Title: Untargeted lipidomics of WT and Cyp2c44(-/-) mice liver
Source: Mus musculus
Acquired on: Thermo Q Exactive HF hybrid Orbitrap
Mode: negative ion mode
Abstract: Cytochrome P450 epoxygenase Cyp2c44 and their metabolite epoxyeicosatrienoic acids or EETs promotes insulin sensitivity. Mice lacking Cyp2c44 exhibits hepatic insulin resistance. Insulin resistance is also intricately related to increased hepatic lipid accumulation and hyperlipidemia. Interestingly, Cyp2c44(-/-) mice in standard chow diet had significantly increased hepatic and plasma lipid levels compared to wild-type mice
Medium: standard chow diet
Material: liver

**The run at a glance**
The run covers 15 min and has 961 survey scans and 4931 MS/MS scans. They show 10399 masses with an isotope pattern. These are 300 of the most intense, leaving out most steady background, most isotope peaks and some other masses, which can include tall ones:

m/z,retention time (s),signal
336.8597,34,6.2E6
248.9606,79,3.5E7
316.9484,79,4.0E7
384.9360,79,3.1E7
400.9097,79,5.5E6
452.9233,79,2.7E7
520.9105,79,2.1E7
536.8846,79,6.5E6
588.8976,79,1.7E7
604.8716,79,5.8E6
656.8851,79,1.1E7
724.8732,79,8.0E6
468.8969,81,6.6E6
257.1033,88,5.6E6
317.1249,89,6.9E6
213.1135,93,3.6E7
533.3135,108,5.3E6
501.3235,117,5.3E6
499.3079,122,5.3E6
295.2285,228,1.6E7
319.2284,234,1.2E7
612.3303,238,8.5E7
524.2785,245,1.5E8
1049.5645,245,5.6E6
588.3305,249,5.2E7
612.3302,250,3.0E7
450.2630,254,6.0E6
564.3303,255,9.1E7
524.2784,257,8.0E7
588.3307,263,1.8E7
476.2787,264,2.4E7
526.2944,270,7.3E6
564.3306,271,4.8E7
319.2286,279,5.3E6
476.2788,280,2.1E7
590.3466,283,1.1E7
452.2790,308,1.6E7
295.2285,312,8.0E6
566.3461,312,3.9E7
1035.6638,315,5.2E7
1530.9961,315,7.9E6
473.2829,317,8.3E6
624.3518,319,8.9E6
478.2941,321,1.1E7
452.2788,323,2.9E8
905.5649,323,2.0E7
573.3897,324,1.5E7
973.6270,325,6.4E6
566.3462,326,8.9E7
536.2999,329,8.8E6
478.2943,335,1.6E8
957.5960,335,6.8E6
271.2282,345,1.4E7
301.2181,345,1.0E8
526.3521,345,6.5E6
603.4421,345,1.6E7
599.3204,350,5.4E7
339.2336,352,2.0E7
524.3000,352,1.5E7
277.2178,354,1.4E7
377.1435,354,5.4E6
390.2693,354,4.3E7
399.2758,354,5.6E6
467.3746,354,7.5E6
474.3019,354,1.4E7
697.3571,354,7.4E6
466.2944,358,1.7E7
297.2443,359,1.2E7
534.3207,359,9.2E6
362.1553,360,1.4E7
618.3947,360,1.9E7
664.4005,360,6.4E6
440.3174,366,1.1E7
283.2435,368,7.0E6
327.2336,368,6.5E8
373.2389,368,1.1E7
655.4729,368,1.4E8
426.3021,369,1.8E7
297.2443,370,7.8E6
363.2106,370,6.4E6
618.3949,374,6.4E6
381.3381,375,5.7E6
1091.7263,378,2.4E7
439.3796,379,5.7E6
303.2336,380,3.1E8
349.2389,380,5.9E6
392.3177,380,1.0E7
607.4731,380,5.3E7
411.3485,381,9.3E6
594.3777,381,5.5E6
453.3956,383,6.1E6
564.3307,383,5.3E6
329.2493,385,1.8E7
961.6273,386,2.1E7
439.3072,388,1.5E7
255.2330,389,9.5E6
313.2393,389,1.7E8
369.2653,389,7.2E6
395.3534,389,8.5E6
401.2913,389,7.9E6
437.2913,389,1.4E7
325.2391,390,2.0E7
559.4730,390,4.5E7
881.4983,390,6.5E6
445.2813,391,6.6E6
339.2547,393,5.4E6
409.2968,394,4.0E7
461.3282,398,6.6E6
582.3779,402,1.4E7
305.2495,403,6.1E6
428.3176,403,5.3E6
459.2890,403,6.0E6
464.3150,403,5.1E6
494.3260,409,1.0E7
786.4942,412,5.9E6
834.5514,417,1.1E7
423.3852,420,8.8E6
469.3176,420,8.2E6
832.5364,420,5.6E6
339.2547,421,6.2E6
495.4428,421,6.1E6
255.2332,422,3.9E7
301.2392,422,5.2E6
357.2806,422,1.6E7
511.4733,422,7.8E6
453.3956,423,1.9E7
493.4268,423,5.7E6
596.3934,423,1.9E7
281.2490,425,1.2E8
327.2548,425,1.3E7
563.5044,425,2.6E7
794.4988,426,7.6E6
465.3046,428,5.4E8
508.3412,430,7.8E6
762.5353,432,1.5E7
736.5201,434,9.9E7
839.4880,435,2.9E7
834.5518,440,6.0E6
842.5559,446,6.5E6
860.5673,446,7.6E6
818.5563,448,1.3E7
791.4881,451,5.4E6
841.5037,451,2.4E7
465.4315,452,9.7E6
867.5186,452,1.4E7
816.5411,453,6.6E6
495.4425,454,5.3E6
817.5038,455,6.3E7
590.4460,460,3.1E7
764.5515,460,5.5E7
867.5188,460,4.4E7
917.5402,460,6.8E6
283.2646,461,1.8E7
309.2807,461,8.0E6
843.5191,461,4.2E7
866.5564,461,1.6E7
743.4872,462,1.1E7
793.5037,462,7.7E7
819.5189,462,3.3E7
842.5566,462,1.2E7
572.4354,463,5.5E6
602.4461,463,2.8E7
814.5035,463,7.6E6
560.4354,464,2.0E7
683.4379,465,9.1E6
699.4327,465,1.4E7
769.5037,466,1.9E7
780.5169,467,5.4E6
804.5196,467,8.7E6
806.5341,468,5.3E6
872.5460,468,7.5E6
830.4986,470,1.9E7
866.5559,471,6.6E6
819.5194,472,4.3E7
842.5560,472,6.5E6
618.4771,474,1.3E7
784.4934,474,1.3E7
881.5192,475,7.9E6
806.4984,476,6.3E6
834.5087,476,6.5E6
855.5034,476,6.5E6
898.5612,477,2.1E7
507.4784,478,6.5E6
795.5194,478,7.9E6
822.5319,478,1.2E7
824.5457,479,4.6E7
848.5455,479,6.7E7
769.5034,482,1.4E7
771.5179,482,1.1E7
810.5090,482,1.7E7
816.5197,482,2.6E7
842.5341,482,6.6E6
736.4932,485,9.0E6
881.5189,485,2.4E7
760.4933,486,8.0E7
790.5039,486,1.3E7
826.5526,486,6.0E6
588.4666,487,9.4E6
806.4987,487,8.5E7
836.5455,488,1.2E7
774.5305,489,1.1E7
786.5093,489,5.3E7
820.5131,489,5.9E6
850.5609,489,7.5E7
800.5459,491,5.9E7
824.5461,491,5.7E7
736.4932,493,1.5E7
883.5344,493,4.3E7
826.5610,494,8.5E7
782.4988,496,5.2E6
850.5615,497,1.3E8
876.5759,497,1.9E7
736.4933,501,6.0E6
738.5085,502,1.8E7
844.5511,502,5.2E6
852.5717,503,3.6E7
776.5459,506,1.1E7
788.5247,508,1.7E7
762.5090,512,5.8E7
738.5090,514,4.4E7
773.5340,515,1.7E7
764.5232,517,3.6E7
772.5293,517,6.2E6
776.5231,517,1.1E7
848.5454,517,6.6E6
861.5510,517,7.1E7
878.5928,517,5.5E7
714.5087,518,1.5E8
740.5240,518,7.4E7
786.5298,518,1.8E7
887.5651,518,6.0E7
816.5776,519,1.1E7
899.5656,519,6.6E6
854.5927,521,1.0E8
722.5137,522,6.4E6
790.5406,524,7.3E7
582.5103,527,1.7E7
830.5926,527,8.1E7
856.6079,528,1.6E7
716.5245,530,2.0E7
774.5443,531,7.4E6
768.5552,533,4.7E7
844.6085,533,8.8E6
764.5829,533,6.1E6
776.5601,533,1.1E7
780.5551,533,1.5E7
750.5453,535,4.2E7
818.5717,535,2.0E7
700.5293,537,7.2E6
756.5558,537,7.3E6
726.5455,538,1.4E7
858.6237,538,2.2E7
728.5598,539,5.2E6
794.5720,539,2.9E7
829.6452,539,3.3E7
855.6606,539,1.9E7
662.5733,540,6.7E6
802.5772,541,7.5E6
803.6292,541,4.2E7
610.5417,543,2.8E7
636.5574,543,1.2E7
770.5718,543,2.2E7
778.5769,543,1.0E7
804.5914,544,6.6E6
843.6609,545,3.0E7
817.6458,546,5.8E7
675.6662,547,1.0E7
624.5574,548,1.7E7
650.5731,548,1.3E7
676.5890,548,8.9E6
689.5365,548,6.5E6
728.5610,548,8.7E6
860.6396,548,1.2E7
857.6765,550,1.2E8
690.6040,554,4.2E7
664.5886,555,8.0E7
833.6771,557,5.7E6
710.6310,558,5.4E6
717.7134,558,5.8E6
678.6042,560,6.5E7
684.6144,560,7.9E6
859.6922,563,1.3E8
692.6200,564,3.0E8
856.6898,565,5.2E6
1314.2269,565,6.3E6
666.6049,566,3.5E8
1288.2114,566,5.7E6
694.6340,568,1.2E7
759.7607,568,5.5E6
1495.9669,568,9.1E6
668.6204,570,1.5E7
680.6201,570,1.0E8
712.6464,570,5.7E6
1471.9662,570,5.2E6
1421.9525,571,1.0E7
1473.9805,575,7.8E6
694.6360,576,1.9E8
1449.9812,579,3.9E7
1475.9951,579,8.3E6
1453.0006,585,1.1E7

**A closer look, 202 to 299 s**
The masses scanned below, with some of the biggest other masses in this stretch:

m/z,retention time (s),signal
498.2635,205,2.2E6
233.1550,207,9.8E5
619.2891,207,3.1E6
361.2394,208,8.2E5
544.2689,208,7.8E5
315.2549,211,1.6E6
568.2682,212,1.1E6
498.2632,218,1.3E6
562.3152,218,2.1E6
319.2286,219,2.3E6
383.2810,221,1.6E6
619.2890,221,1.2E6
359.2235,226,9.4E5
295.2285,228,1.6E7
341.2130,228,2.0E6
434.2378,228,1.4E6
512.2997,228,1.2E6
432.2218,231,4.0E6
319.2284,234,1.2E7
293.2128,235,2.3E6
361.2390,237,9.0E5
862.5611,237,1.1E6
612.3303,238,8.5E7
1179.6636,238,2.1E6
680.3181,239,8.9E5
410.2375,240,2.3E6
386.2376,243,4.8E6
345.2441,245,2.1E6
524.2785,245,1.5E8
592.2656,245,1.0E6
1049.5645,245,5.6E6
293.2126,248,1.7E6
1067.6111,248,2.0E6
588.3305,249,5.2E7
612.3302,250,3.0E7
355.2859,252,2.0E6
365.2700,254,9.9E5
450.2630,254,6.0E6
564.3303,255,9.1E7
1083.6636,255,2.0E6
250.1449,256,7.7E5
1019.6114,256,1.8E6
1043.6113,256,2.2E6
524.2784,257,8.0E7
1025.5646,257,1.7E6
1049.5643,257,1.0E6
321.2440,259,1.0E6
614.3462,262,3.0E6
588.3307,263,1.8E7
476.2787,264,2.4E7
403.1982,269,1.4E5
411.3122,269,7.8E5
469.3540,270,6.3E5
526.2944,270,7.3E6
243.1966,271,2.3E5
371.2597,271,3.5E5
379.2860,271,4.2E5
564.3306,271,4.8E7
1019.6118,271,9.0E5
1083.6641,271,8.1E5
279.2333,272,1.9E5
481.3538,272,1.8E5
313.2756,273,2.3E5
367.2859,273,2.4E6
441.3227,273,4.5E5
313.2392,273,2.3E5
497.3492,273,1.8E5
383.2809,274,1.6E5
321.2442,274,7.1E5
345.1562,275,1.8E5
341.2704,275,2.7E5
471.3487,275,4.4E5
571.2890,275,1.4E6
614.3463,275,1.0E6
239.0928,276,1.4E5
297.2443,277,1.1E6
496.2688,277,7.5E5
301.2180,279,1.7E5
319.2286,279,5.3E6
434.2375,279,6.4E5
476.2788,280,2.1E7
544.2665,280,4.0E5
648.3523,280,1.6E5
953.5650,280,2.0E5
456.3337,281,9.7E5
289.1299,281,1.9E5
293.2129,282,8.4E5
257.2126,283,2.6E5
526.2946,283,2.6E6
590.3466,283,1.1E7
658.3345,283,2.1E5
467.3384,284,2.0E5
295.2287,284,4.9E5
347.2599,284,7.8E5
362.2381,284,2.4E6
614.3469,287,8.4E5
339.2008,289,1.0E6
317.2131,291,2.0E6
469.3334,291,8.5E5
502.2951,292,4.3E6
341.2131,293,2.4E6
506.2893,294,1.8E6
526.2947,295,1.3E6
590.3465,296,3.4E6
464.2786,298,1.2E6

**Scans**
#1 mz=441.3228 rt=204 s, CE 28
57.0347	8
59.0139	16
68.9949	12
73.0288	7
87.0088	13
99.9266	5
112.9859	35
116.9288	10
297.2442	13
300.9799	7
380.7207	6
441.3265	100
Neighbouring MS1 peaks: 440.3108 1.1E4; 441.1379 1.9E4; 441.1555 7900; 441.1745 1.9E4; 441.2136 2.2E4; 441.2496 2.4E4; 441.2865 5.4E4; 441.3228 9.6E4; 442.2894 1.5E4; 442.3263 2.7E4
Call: Low-mass fragments fit 87.0088 C3H3O3-, 59.0139 C2H3O2-, 57.0347 C3H5O-. The spectrum may be mixed.

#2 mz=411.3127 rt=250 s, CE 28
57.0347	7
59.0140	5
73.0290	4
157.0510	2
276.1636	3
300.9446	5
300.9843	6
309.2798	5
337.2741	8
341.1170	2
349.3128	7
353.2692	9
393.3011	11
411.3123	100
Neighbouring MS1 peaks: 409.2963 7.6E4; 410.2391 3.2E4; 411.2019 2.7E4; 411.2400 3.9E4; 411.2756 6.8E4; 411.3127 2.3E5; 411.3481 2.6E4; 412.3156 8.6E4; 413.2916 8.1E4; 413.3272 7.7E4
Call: The ion is C24H43O5-.
Peak formulas, by exact mass:
  57.0347: C3H5O-
  59.0140: C2H3O2-
  73.0290: C3H5O2-
  157.0510: C7H9O4-
  309.2798: C20H37O2-
  337.2741: C21H37O3- (loss of C3H6O2)
  349.3128: C23H41O2- (loss of CH2O3)
  353.2692: C21H37O4- (loss of C3H6O)
  393.3011: C24H41O4- (loss of H2O)
  411.3123: C24H43O5- precursor

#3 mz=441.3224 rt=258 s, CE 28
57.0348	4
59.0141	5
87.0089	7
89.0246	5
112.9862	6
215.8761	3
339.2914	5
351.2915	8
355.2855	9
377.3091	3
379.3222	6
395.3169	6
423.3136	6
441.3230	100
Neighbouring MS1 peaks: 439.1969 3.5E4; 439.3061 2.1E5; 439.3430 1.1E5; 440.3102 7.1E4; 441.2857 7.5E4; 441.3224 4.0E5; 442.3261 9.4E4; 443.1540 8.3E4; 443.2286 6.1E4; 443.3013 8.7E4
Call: The ion is C25H45O6-.
Peak formulas, by exact mass:
  57.0348: C3H5O-
  59.0141: C2H3O2-
  87.0089: C3H3O3-
  89.0246: C3H5O3-
  339.2914: C21H39O3-
  351.2915: C22H39O3- (loss of C3H6O3)
  355.2855: C21H39O4- (loss of C4H6O2)
  379.3222: C24H43O3- (loss of CH2O3)
  395.3169: C24H43O4- (loss of CH2O2)
  423.3136: C25H43O5- (loss of H2O)
  441.3230: C25H45O6- precursor

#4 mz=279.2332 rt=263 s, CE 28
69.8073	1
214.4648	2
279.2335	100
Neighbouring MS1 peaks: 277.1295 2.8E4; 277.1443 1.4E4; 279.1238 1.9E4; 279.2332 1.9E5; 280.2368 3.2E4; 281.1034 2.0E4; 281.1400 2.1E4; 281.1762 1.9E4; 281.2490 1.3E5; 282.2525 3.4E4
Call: The ion is C18H31O2-. This scan alone may not settle the call.

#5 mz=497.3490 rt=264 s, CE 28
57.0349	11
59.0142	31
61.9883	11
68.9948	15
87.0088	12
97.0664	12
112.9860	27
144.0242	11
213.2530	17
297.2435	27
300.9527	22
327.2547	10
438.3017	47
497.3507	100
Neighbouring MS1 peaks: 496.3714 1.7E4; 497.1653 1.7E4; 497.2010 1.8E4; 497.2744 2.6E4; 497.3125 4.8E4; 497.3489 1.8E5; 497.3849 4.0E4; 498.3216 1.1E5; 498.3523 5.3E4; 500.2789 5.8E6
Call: Tentative composition C28H49O7-. Another ion of the same compound would help confirm this.

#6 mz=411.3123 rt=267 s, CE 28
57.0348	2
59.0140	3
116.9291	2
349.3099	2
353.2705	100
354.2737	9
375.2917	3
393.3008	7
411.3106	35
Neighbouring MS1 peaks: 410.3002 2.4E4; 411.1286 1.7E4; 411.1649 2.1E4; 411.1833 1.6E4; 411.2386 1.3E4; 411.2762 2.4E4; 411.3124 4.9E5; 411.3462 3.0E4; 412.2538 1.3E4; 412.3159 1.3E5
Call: The ion is C24H43O5-.
Peak formulas, by exact mass:
  353.2705: C21H37O4- (loss of C3H6O)
  393.3008: C24H41O4- (loss of H2O)
  411.3106: C24H43O5- precursor

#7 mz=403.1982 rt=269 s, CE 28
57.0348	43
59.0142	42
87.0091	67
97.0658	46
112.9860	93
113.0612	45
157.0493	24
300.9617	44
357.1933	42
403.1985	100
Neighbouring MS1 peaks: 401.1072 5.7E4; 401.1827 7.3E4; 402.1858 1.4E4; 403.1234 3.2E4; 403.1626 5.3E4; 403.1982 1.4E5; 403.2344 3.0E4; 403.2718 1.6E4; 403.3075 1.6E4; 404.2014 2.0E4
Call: Tentative composition C19H31O9-. This spectrum alone may not be enough to confirm it. The spectrum may be mixed.
Peak formulas, by exact mass:
  57.0348: C3H5O-
  59.0142: C2H3O2-
  87.0091: C3H3O3-
  97.0658: C6H9O-
  113.0612: C6H9O2-
  357.1933: C18H29O7- (loss of CH2O2)
  403.1985: C19H31O9- precursor

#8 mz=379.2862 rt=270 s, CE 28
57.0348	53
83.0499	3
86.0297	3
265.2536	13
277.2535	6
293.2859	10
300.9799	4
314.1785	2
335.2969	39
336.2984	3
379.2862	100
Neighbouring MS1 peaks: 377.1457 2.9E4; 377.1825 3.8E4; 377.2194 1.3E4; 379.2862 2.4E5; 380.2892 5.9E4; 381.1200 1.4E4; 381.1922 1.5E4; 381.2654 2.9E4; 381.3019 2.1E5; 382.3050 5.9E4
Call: C23H39O4-; most likely C23H40O4 as [M-H]-. No structure assigned.
Peak formulas, by exact mass:
  57.0348: C3H5O-
  83.0499: C5H7O-
  265.2536: C18H33O-
  277.2535: C19H33O-
  293.2859: C20H37O- (loss of C3H2O3)
  335.2969: C22H39O2- (loss of CO2)
  379.2862: C23H39O4- precursor

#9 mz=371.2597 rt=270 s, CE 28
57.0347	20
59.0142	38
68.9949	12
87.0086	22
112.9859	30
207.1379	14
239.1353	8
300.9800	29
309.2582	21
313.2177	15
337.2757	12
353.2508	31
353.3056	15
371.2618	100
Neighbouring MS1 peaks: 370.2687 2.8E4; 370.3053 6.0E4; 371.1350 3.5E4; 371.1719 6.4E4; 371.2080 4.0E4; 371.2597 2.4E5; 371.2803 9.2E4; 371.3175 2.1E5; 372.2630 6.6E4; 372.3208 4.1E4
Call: The ion is C24H35O3-. The spectrum may be mixed.

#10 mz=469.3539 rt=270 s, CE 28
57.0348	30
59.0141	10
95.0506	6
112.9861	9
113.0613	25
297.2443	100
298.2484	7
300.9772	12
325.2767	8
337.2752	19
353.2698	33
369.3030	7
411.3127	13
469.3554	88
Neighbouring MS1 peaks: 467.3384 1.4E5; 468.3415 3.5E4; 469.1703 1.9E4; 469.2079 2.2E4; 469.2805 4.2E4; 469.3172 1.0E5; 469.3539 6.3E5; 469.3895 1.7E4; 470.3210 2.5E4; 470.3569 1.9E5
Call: C27H49O6-; most likely C27H50O6 as [M-H]-. No structure assigned.
Peak formulas, by exact mass:
  57.0348: C3H5O-
  59.0141: C2H3O2-
  95.0506: C6H7O-
  113.0613: C6H9O2-
  297.2443: C18H33O3-
  325.2767: C20H37O3-
  337.2752: C21H37O3-
  353.2698: C21H37O4-
  369.3030: C22H41O4-
  411.3127: C24H43O5- (loss of C3H6O)
  469.3554: C27H49O6- precursor

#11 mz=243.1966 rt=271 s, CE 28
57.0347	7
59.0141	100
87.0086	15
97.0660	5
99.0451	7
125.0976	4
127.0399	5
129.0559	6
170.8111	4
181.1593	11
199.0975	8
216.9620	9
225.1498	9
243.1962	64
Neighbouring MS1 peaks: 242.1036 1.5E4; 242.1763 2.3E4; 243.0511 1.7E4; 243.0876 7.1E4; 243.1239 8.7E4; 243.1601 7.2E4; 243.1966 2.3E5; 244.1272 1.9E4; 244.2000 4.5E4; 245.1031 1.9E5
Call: The ion is C14H27O3-.
Peak formulas, by exact mass:
  57.0347: C3H5O-
  59.0141: C2H3O2-
  87.0086: C3H3O3-
  97.0660: C6H9O-
  99.0451: C5H7O2-
  125.0976: C8H13O-
  129.0559: C6H9O3-
  181.1593: C12H21O- (loss of C2H6O2)
  243.1962: C14H27O3- precursor

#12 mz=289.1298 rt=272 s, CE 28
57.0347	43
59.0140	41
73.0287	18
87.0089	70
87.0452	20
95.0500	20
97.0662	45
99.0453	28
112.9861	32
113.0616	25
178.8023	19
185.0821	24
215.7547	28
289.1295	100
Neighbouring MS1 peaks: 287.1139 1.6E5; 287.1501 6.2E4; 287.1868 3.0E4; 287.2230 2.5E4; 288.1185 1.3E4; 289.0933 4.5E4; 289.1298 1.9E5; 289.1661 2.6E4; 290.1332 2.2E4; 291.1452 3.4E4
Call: Tentative composition C13H21O7-.
Peak formulas, by exact mass:
  57.0347: C3H5O-
  59.0140: C2H3O2-
  73.0287: C3H5O2-
  87.0089: C3H3O3-
  87.0452: C4H7O2-
  95.0500: C6H7O-
  97.0662: C6H9O-
  99.0453: C5H7O2-
  113.0616: C6H9O2-
  185.0821: C9H13O4-
  289.1295: C13H21O7- precursor

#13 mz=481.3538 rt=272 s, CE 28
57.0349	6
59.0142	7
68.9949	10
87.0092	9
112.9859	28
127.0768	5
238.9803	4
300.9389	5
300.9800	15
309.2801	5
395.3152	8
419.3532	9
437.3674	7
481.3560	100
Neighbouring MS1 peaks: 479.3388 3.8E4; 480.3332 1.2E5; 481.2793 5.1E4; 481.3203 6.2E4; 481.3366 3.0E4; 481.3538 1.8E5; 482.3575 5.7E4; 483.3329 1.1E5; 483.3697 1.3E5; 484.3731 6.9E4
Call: Tentative composition C28H49O6-. This scan alone may not settle the call.

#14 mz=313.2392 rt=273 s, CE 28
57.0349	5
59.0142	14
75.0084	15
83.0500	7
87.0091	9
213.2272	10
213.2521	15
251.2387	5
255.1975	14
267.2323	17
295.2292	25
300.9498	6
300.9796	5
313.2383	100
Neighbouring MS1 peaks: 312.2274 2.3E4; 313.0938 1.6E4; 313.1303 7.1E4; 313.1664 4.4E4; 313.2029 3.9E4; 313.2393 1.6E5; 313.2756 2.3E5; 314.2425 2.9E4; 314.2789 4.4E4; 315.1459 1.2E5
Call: Tentative composition C18H33O4-. The spectrum may be mixed.
Peak formulas, by exact mass:
  57.0349: C3H5O-
  59.0142: C2H3O2-
  75.0084: C2H3O3-
  83.0500: C5H7O-
  87.0091: C3H3O3-
  251.2387: C17H31O- (loss of CH2O3)
  255.1975: C15H27O3- (loss of C3H6O)
  267.2323: C17H31O2- (loss of CH2O2)
  295.2292: C18H31O3- (loss of H2O)
  313.2383: C18H33O4- precursor

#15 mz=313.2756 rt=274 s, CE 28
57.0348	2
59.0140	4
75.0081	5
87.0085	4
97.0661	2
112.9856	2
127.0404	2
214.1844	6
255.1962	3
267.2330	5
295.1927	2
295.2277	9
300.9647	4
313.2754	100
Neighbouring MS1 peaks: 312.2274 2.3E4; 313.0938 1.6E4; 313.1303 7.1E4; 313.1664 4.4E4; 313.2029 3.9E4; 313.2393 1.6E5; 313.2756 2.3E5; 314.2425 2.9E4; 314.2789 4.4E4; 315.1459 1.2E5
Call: Tentative composition C19H37O3-. This scan alone may not settle the call. The spectrum may be mixed.
Peak formulas, by exact mass:
  57.0348: C3H5O-
  59.0140: C2H3O2-
  75.0081: C2H3O3-
  87.0085: C3H3O3-
  97.0661: C6H9O-
  255.1962: C15H27O3- (loss of C4H10)
  267.2330: C17H31O2- (loss of C2H6O)
  313.2754: C19H37O3- precursor

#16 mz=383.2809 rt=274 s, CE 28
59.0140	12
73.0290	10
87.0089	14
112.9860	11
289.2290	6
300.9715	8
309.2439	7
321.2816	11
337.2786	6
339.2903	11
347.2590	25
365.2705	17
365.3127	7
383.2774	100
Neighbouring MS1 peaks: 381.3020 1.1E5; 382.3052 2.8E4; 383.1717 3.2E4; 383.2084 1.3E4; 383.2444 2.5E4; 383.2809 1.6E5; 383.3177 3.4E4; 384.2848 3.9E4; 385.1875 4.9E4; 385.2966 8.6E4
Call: Precursor loses H2O to 365.2705, 2 H2O to 347.2590, CO2 to 339.2903. Tentative formulas, best first: C22H39O5-, score 0.95. Under C22H39O5-: assigned product ions: 365.2705 C22H37O4-, 347.2590 C22H35O3-, 339.2903 C21H39O3-, 321.2816 C21H37O2-, 309.2439 C19H33O3-, 87.0089 C3H3O3-, 73.0290 C3H5O2-, 59.0140 C2H3O2-.

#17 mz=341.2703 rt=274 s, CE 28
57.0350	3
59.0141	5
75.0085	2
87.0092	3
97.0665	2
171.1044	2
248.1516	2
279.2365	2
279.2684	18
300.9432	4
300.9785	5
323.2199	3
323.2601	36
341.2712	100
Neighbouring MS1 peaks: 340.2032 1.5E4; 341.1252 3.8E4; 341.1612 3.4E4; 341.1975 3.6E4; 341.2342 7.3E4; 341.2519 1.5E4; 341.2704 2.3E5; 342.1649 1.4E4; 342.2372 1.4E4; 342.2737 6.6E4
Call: C20H37O4-; most likely C20H38O4 as [M-H]-. No structure assigned.
Peak formulas, by exact mass:
  57.0350: C3H5O-
  59.0141: C2H3O2-
  75.0085: C2H3O3-
  87.0092: C3H3O3-
  97.0665: C6H9O-
  323.2601: C20H35O3- (loss of H2O)
  341.2712: C20H37O4- precursor
Structure candidates for C20H38O4 [M-H]-, most likely first:
  Eicosanedioic acid, O=C(O)CCCCCCCCCCCCCCCCCCC(=O)O (0.34)
  2,6,10,14-tetramethylhexadecanedioic acid, CC(CCCC(C)CCCC(C)C(=O)O)CCCC(C)CC(=O)O (0.07)
  not listed (0.59)

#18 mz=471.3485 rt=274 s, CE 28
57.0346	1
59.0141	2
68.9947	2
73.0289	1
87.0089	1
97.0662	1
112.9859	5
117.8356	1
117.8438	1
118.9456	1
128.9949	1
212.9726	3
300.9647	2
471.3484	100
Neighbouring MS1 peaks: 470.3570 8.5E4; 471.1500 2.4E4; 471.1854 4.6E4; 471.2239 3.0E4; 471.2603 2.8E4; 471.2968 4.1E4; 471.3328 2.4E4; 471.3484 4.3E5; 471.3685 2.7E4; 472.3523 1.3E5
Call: Tentative composition C30H47O4-.

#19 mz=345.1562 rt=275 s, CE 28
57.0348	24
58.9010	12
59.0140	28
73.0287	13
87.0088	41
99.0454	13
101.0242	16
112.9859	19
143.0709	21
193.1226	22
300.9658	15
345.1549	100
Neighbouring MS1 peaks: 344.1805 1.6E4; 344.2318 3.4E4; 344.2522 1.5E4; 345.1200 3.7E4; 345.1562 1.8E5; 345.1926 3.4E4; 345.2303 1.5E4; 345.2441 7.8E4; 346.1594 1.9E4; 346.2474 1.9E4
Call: Reads as magnesium adduct ion (MgC15H28NO4Cl-).

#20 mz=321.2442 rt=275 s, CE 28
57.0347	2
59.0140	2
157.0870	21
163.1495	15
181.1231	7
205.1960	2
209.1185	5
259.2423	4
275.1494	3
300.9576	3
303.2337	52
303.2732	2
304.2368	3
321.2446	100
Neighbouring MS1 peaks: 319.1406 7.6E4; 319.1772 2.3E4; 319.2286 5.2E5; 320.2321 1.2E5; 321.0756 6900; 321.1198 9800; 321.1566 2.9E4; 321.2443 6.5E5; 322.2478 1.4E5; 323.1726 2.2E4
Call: The ion is C20H33O3-.
Peak formulas, by exact mass:
  59.0140: C2H3O2-
  157.0870: C8H13O3-
  163.1495: C12H19-
  181.1231: C11H17O2-
  209.1185: C12H17O3-
  303.2337: C20H31O2- (loss of H2O)
  321.2446: C20H33O3- precursor

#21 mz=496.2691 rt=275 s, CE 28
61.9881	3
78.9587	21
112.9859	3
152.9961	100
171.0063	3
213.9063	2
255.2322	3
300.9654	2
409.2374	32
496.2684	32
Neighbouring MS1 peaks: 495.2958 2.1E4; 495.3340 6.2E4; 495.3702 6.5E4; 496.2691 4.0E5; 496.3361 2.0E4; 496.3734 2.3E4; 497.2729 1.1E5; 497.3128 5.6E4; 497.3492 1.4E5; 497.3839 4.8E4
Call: The ion is C22H43NO9P-.
Peak formulas, by exact mass:
  78.9587: O3P-
  152.9961: C3H6O5P-
  409.2374: C19H38O7P- (loss of C3H5NO2)
  496.2684: C22H43NO9P- precursor

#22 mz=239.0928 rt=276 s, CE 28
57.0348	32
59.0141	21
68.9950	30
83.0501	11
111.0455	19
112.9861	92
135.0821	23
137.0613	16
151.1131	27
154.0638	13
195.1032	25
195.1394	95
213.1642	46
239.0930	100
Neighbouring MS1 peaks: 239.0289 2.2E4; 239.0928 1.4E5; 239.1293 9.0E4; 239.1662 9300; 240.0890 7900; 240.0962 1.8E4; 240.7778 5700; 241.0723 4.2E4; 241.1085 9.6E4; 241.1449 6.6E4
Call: C12H15O5-; most likely C12H16O5 as [M-H]-. No structure assigned.

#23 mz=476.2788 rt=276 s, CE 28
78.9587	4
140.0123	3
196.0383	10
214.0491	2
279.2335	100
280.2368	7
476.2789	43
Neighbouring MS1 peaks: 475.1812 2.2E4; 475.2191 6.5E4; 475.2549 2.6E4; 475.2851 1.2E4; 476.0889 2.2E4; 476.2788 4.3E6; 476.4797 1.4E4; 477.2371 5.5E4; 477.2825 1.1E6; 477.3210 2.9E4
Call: Fragments are those of a lysophosphatidylethanolamine. Mass fits LPE 18:2, C23H44NO7P, as [M-H]-.
Peak formulas, by exact mass:
  78.9587: O3P-
  196.0383: C5H11NO5P-
  279.2335: C18H31O2-
  476.2789: C23H43NO7P- precursor

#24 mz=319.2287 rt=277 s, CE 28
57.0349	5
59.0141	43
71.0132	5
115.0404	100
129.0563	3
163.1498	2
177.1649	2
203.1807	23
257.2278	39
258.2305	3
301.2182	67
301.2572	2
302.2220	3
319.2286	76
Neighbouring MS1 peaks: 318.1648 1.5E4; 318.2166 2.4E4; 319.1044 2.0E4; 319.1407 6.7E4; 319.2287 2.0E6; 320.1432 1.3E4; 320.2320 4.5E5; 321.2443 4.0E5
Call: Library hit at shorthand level: FA 20:4;O | C20H32O3 | [M-H]-. The places of the oxygens and of any double bond are not determined.
Peak formulas, by exact mass:
  57.0349: C3H5O-
  59.0141: C2H3O2-
  71.0132: C3H3O2-
  115.0404: C5H7O3-
  129.0563: C6H9O3-
  163.1498: C12H19-
  177.1649: C13H21-
  203.1807: C15H23-
  257.2278: C19H29- (loss of CH2O3)
  301.2182: C20H29O2- (loss of H2O)
  319.2286: C20H31O3- precursor

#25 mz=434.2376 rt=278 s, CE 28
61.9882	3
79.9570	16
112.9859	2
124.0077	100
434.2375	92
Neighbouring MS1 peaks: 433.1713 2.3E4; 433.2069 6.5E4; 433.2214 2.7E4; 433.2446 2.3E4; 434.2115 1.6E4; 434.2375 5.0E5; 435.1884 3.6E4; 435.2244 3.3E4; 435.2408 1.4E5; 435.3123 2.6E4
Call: Tentative composition C24H36NO4S-.
Peak formulas, by exact mass:
  124.0077: C2H6NO3S-
  434.2375: C24H36NO4S- precursor

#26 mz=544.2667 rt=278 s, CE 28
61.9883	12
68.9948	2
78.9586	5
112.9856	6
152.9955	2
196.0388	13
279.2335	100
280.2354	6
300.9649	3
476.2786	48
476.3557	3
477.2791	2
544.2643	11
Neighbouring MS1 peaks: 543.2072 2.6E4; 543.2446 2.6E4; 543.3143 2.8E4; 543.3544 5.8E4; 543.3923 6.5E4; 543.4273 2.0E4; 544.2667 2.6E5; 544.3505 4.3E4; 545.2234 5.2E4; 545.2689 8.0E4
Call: Elutes with scan 23, and the two masses fit one molecule, C23H44NO7P, as [M-H]- there and [M-H+HCOONa]- here. That would make the ion C24H44NNaO9P-.
Peak formulas, by exact mass:
  78.9586: O3P-
  112.9856: C2H2NaO4-
  279.2335: C18H31O2-
  476.2786: C23H43NO7P- (loss of CHNaO2)
  544.2643: C24H44NNaO9P- precursor

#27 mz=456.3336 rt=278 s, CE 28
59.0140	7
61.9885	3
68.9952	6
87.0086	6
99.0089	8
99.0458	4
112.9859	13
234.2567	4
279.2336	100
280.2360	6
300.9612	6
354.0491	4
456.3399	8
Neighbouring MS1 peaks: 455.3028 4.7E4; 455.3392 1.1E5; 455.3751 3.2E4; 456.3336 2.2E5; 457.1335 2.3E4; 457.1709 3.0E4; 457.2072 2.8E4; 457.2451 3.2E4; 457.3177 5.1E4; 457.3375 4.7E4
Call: Tentative formulas, best first: C25H46NO6-, score 0.81. Under C25H46NO6-: assigned product ions: 279.2336 C18H31O2-, 99.0089 C4H3O3-, 87.0086 C3H3O3-, 59.0140 C2H3O2-.

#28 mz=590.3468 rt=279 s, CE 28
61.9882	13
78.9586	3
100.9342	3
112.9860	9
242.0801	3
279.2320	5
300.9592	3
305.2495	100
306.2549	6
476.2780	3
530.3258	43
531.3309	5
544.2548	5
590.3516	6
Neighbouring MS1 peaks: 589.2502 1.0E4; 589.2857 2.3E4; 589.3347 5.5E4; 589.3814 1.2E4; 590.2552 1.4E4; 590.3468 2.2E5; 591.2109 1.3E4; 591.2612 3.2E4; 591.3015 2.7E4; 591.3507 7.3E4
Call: Fragments are those of a lysophosphatidylcholine. Mass fits LPC 20:3, C28H52NO7P, as [M+HCOO]-.
Peak formulas, by exact mass:
  305.2495: C20H33O2-
  530.3258: C27H49NO7P- (loss of C2H4O2)
  590.3516: C29H53NO9P- precursor

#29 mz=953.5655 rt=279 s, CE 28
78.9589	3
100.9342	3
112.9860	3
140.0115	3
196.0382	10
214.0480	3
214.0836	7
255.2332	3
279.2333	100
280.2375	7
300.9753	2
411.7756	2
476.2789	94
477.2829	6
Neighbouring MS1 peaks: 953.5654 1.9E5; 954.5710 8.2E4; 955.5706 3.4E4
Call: Comes out with scan 23, and together they fit one molecule, C23H44NO7P, as [M-H]- there and [2M-H]- here. The ion is then C46H87N2O14P2-.
Peak formulas, by exact mass:
  196.0382: C5H11NO5P-
  279.2333: C18H31O2-
  476.2789: C23H43NO7P-

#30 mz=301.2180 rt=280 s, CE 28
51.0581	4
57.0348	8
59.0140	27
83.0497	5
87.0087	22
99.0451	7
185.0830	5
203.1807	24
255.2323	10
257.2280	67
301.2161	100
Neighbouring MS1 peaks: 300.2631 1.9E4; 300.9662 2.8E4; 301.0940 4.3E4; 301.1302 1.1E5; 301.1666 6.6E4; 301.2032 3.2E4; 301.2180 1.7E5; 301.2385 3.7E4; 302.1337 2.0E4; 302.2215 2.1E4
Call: Appears at about the same time as scan 24, and the two masses fit one molecule, C20H32O3, as [M-H]- there and [M-H-H2O]- here. Without that clue: Likely the lipid FA 20:5 (C20H30O2, [M-H]-). The spectrum may be mixed.
Peak formulas, by exact mass:
  57.0348: C3H5O-
  59.0140: C2H3O2-
  83.0497: C5H7O-
  99.0451: C5H7O2-
  203.1807: C15H23- (loss of C5H6O2)
  257.2280: C19H29- (loss of CO2)
  301.2161: C20H29O2- precursor

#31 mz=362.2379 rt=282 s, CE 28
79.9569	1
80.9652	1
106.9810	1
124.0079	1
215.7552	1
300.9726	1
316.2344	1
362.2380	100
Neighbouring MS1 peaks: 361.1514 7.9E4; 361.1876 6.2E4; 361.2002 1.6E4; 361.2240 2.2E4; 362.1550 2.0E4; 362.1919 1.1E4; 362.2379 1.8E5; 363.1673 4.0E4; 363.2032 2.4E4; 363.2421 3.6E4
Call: The ion is C18H36NO4S-.
Peak formulas, by exact mass:
  80.9652: HO3S-
  106.9810: C2H3O3S-
  124.0079: C2H6NO3S-
  362.2380: C18H36NO4S- precursor

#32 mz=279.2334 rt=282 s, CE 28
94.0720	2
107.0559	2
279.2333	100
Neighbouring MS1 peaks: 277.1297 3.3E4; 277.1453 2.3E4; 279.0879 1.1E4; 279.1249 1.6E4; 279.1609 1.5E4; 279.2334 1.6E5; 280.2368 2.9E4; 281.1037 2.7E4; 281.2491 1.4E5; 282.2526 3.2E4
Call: Tentative composition C18H31O2-. This scan alone may not settle the call.

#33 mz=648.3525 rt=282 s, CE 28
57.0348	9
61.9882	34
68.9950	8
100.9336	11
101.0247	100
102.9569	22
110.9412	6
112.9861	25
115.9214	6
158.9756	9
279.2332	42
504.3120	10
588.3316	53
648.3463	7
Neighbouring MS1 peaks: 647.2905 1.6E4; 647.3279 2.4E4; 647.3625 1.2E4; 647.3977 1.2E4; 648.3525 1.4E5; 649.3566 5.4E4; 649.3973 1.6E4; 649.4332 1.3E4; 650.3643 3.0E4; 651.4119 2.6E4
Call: Tentative composition C31H55NO11P-. Another ion of the same compound would help confirm this.
Peak formulas, by exact mass:
  57.0348: C3H5O-
  101.0247: C4H5O3-
  279.2332: C18H31O2-
  504.3120: C25H47NO7P-
  588.3316: C29H51NO9P- (loss of C2H4O2)
  648.3463: C31H55NO11P- precursor

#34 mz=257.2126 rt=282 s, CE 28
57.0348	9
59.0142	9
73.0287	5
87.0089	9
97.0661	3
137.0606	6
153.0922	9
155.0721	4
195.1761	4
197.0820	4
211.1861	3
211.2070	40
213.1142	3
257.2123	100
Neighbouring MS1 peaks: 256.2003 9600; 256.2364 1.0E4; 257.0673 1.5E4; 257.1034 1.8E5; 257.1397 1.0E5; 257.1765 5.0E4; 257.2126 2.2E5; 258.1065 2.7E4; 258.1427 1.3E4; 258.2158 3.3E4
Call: The ion is C15H29O3-.
Peak formulas, by exact mass:
  57.0348: C3H5O-
  59.0142: C2H3O2-
  73.0287: C3H5O2-
  87.0089: C3H3O3-
  97.0661: C6H9O-
  195.1761: C13H23O- (loss of C2H6O2)
  211.2070: C14H27O- (loss of CH2O2)
  257.2123: C15H29O3- precursor

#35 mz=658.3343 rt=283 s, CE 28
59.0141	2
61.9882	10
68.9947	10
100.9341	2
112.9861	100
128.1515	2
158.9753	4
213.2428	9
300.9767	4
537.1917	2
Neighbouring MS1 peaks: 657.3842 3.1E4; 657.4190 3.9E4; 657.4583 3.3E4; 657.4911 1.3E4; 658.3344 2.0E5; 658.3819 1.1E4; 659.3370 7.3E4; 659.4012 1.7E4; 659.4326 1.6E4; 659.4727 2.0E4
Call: Comes out with scan 28, and the two masses fit one molecule, C28H52NO7P, as [M+HCOO]- there and [M+HCOO+HCOONa]- here. The ion is then C30H54NNaO11P-.
Peak formulas, by exact mass:
  112.9861: C2H2NaO4-

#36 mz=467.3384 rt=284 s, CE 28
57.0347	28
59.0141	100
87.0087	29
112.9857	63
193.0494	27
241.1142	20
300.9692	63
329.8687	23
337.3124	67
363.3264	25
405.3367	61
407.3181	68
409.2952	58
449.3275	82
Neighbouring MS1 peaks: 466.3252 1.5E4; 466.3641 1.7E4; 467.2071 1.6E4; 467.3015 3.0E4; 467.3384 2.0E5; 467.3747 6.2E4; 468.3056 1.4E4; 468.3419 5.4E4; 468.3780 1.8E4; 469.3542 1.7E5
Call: The ion is C27H47O6-.
Peak formulas, by exact mass:
  57.0347: C3H5O-
  59.0141: C2H3O2-
  87.0087: C3H3O3-
  337.3124: C22H41O2-
  363.3264: C24H43O2-
  405.3367: C26H45O3- (loss of CH2O3)
  407.3181: C25H43O4- (loss of C2H4O2)
  409.2952: C24H41O5- (loss of C3H6O)
  449.3275: C27H45O5- (loss of H2O)

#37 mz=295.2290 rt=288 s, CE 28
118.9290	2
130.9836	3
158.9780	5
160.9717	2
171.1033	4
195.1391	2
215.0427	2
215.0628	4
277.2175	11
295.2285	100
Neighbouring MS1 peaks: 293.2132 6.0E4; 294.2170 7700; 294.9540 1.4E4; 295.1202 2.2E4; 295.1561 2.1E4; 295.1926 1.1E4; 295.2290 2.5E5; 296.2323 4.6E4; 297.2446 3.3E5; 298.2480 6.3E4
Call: The ion is C18H31O3-. May be an in-source fragment.

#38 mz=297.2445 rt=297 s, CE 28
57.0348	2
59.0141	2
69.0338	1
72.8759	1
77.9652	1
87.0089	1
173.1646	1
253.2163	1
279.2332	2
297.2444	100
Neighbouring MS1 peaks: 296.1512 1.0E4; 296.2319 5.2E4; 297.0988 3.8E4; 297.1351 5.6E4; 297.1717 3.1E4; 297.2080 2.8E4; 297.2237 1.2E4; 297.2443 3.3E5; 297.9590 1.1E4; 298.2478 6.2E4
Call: The ion is C18H33O3-.
Peak formulas, by exact mass:
  57.0348: C3H5O-
  59.0141: C2H3O2-
  69.0338: C4H5O-
  87.0089: C3H3O3-
  279.2332: C18H31O2- (loss of H2O)
  297.2444: C18H33O3- precursor

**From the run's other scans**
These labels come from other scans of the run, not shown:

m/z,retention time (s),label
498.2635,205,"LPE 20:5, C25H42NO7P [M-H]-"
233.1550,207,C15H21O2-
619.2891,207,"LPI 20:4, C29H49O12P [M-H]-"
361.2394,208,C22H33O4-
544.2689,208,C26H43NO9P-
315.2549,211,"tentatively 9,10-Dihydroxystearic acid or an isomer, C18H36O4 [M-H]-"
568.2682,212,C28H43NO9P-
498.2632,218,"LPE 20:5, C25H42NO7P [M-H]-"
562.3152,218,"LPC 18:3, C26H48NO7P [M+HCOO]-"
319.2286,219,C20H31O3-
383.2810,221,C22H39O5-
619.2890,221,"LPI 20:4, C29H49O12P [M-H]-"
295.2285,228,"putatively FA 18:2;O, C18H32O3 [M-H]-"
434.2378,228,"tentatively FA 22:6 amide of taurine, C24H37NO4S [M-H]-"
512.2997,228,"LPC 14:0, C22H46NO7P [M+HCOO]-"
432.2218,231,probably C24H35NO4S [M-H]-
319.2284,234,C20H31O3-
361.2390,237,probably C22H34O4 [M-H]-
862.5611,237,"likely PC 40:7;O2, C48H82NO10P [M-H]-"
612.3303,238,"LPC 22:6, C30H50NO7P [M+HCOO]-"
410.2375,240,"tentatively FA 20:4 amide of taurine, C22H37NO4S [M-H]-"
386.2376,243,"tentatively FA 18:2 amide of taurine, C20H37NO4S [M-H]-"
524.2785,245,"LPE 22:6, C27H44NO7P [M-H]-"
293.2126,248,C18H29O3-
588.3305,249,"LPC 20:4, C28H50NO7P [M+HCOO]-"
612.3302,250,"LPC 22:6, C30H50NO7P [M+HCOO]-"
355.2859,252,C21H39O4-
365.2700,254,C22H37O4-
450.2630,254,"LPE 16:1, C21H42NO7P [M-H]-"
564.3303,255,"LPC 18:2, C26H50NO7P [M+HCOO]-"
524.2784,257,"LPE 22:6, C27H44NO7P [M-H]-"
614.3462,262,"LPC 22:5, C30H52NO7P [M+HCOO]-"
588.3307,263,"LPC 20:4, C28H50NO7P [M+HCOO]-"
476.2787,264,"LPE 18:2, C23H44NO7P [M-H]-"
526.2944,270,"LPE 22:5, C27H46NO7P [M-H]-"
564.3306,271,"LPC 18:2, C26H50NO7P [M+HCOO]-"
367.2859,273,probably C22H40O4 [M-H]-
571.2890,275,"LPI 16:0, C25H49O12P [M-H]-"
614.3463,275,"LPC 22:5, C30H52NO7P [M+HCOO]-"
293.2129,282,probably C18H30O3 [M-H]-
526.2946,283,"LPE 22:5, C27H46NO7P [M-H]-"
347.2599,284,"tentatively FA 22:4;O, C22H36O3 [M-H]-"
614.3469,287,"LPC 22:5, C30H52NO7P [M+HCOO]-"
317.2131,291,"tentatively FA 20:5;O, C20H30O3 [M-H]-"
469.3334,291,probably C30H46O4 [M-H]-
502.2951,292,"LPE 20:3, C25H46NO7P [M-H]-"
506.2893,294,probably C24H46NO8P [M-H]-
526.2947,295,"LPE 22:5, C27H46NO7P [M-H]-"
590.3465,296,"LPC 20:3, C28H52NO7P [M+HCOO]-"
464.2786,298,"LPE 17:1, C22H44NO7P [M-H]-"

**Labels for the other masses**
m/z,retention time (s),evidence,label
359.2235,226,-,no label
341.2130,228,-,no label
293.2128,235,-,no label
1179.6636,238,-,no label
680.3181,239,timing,probably [M+HCOO+HCOONa]- of the molecule that gives 612.3303 (LPC 22:6)
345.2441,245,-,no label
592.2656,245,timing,probably [M-H+HCOONa]- of the molecule that gives 524.2785 (LPE 22:6)
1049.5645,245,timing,probably [2M-H]- of the molecule that gives 524.2785 (LPE 22:6)
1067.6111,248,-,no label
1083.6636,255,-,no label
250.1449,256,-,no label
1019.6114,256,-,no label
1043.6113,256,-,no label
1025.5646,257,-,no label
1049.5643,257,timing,probably [2M-H]- of the molecule that gives 524.2784 (LPE 22:6)
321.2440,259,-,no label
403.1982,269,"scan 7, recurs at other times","tentatively C19H31O9- (the spectrum may be mixed) (perhaps background, or a peak's tail)"
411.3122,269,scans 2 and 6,C24H43O5-
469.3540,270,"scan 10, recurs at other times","probably C27H50O6 [M-H]- (perhaps background, or a peak's tail)"
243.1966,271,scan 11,C14H27O3-
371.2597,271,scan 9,probably C24H35O3- (the spectrum may be mixed)
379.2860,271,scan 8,probably C23H40O4 [M-H]-
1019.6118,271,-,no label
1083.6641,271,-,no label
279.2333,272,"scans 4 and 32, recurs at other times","probably C18H31O2- (perhaps background, or a peak's tail)"
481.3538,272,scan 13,tentatively C28H49O6-
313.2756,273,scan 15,tentatively C19H37O3- (the spectrum may be mixed)
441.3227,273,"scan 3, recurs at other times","C25H45O6- (perhaps background, or a peak's tail)"
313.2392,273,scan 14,tentatively C18H33O4- (the spectrum may be mixed)
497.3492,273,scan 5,tentatively C28H49O7-
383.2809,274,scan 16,no label
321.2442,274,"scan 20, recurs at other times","C20H33O3- (perhaps background, or a peak's tail)"
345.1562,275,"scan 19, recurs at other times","probably a magnesium adduct ion (perhaps background, or a peak's tail)"
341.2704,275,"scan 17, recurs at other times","probably C20H38O4 [M-H]- (perhaps background, or a peak's tail)"
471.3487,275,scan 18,tentatively C30H47O4-
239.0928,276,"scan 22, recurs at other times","probably C12H16O5 [M-H]- (perhaps background, or a peak's tail)"
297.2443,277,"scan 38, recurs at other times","C18H33O3- (perhaps background, or a peak's tail)"
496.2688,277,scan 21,C22H43NO9P-
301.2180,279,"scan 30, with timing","likely FA 20:5, C20H30O2 [M-H]- (the spectrum may be mixed), though it may just be [M-H-H2O]- of the molecule that gives 319.2286 (putatively FA 20:4;O)"
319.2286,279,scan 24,"putatively FA 20:4;O, C20H32O3 [M-H]-"
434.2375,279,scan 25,tentatively C24H36NO4S-
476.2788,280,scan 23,"LPE 18:2, C23H44NO7P [M-H]-"
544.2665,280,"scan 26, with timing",probably [M-H+HCOONa]- of the molecule that gives 476.2788 (LPE 18:2)
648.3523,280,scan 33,tentatively C31H55NO11P-
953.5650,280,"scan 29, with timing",probably [2M-H]- of the molecule that gives 476.2788 (LPE 18:2)
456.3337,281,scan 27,no label
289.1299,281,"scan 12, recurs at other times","tentatively C13H21O7- (perhaps background, or a peak's tail)"
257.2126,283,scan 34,C15H29O3-
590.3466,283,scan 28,"LPC 20:3, C28H52NO7P [M+HCOO]-"
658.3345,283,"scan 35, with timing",probably [M+HCOO+HCOONa]- of the molecule that gives 590.3466 (LPC 20:3)
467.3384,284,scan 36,C27H47O6-
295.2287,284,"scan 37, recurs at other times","probably C18H31O3- (perhaps background, or a peak's tail)"
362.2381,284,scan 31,C18H36NO4S-
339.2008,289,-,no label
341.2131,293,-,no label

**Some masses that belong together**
- At 238 s, 2 masses probably come from one molecule, LPC 22:6 (C30H50NO7P): 612.3303 [M+HCOO]- and 680.3181 [M+HCOO+HCOONa]-.
- At 245 s, 3 masses probably come from one molecule, LPE 22:6 (C27H44NO7P): 524.2785 [M-H]-, 592.2656 [M-H+HCOONa]- and 1049.5645 [2M-H]-.
- At 257 s, 2 masses probably come from one molecule, LPE 22:6 (C27H44NO7P): 524.2784 [M-H]- and 1049.5643 [2M-H]-.
- At 280 s, 3 masses probably come from one molecule, LPE 18:2 (C23H44NO7P): 476.2788 [M-H]-, 544.2665 [M-H+HCOONa]- and 953.5650 [2M-H]-.
- At 283 s, 2 masses probably come from one molecule, LPC 20:3 (C28H52NO7P): 590.3466 [M+HCOO]- and 658.3345 [M+HCOO+HCOONa]-.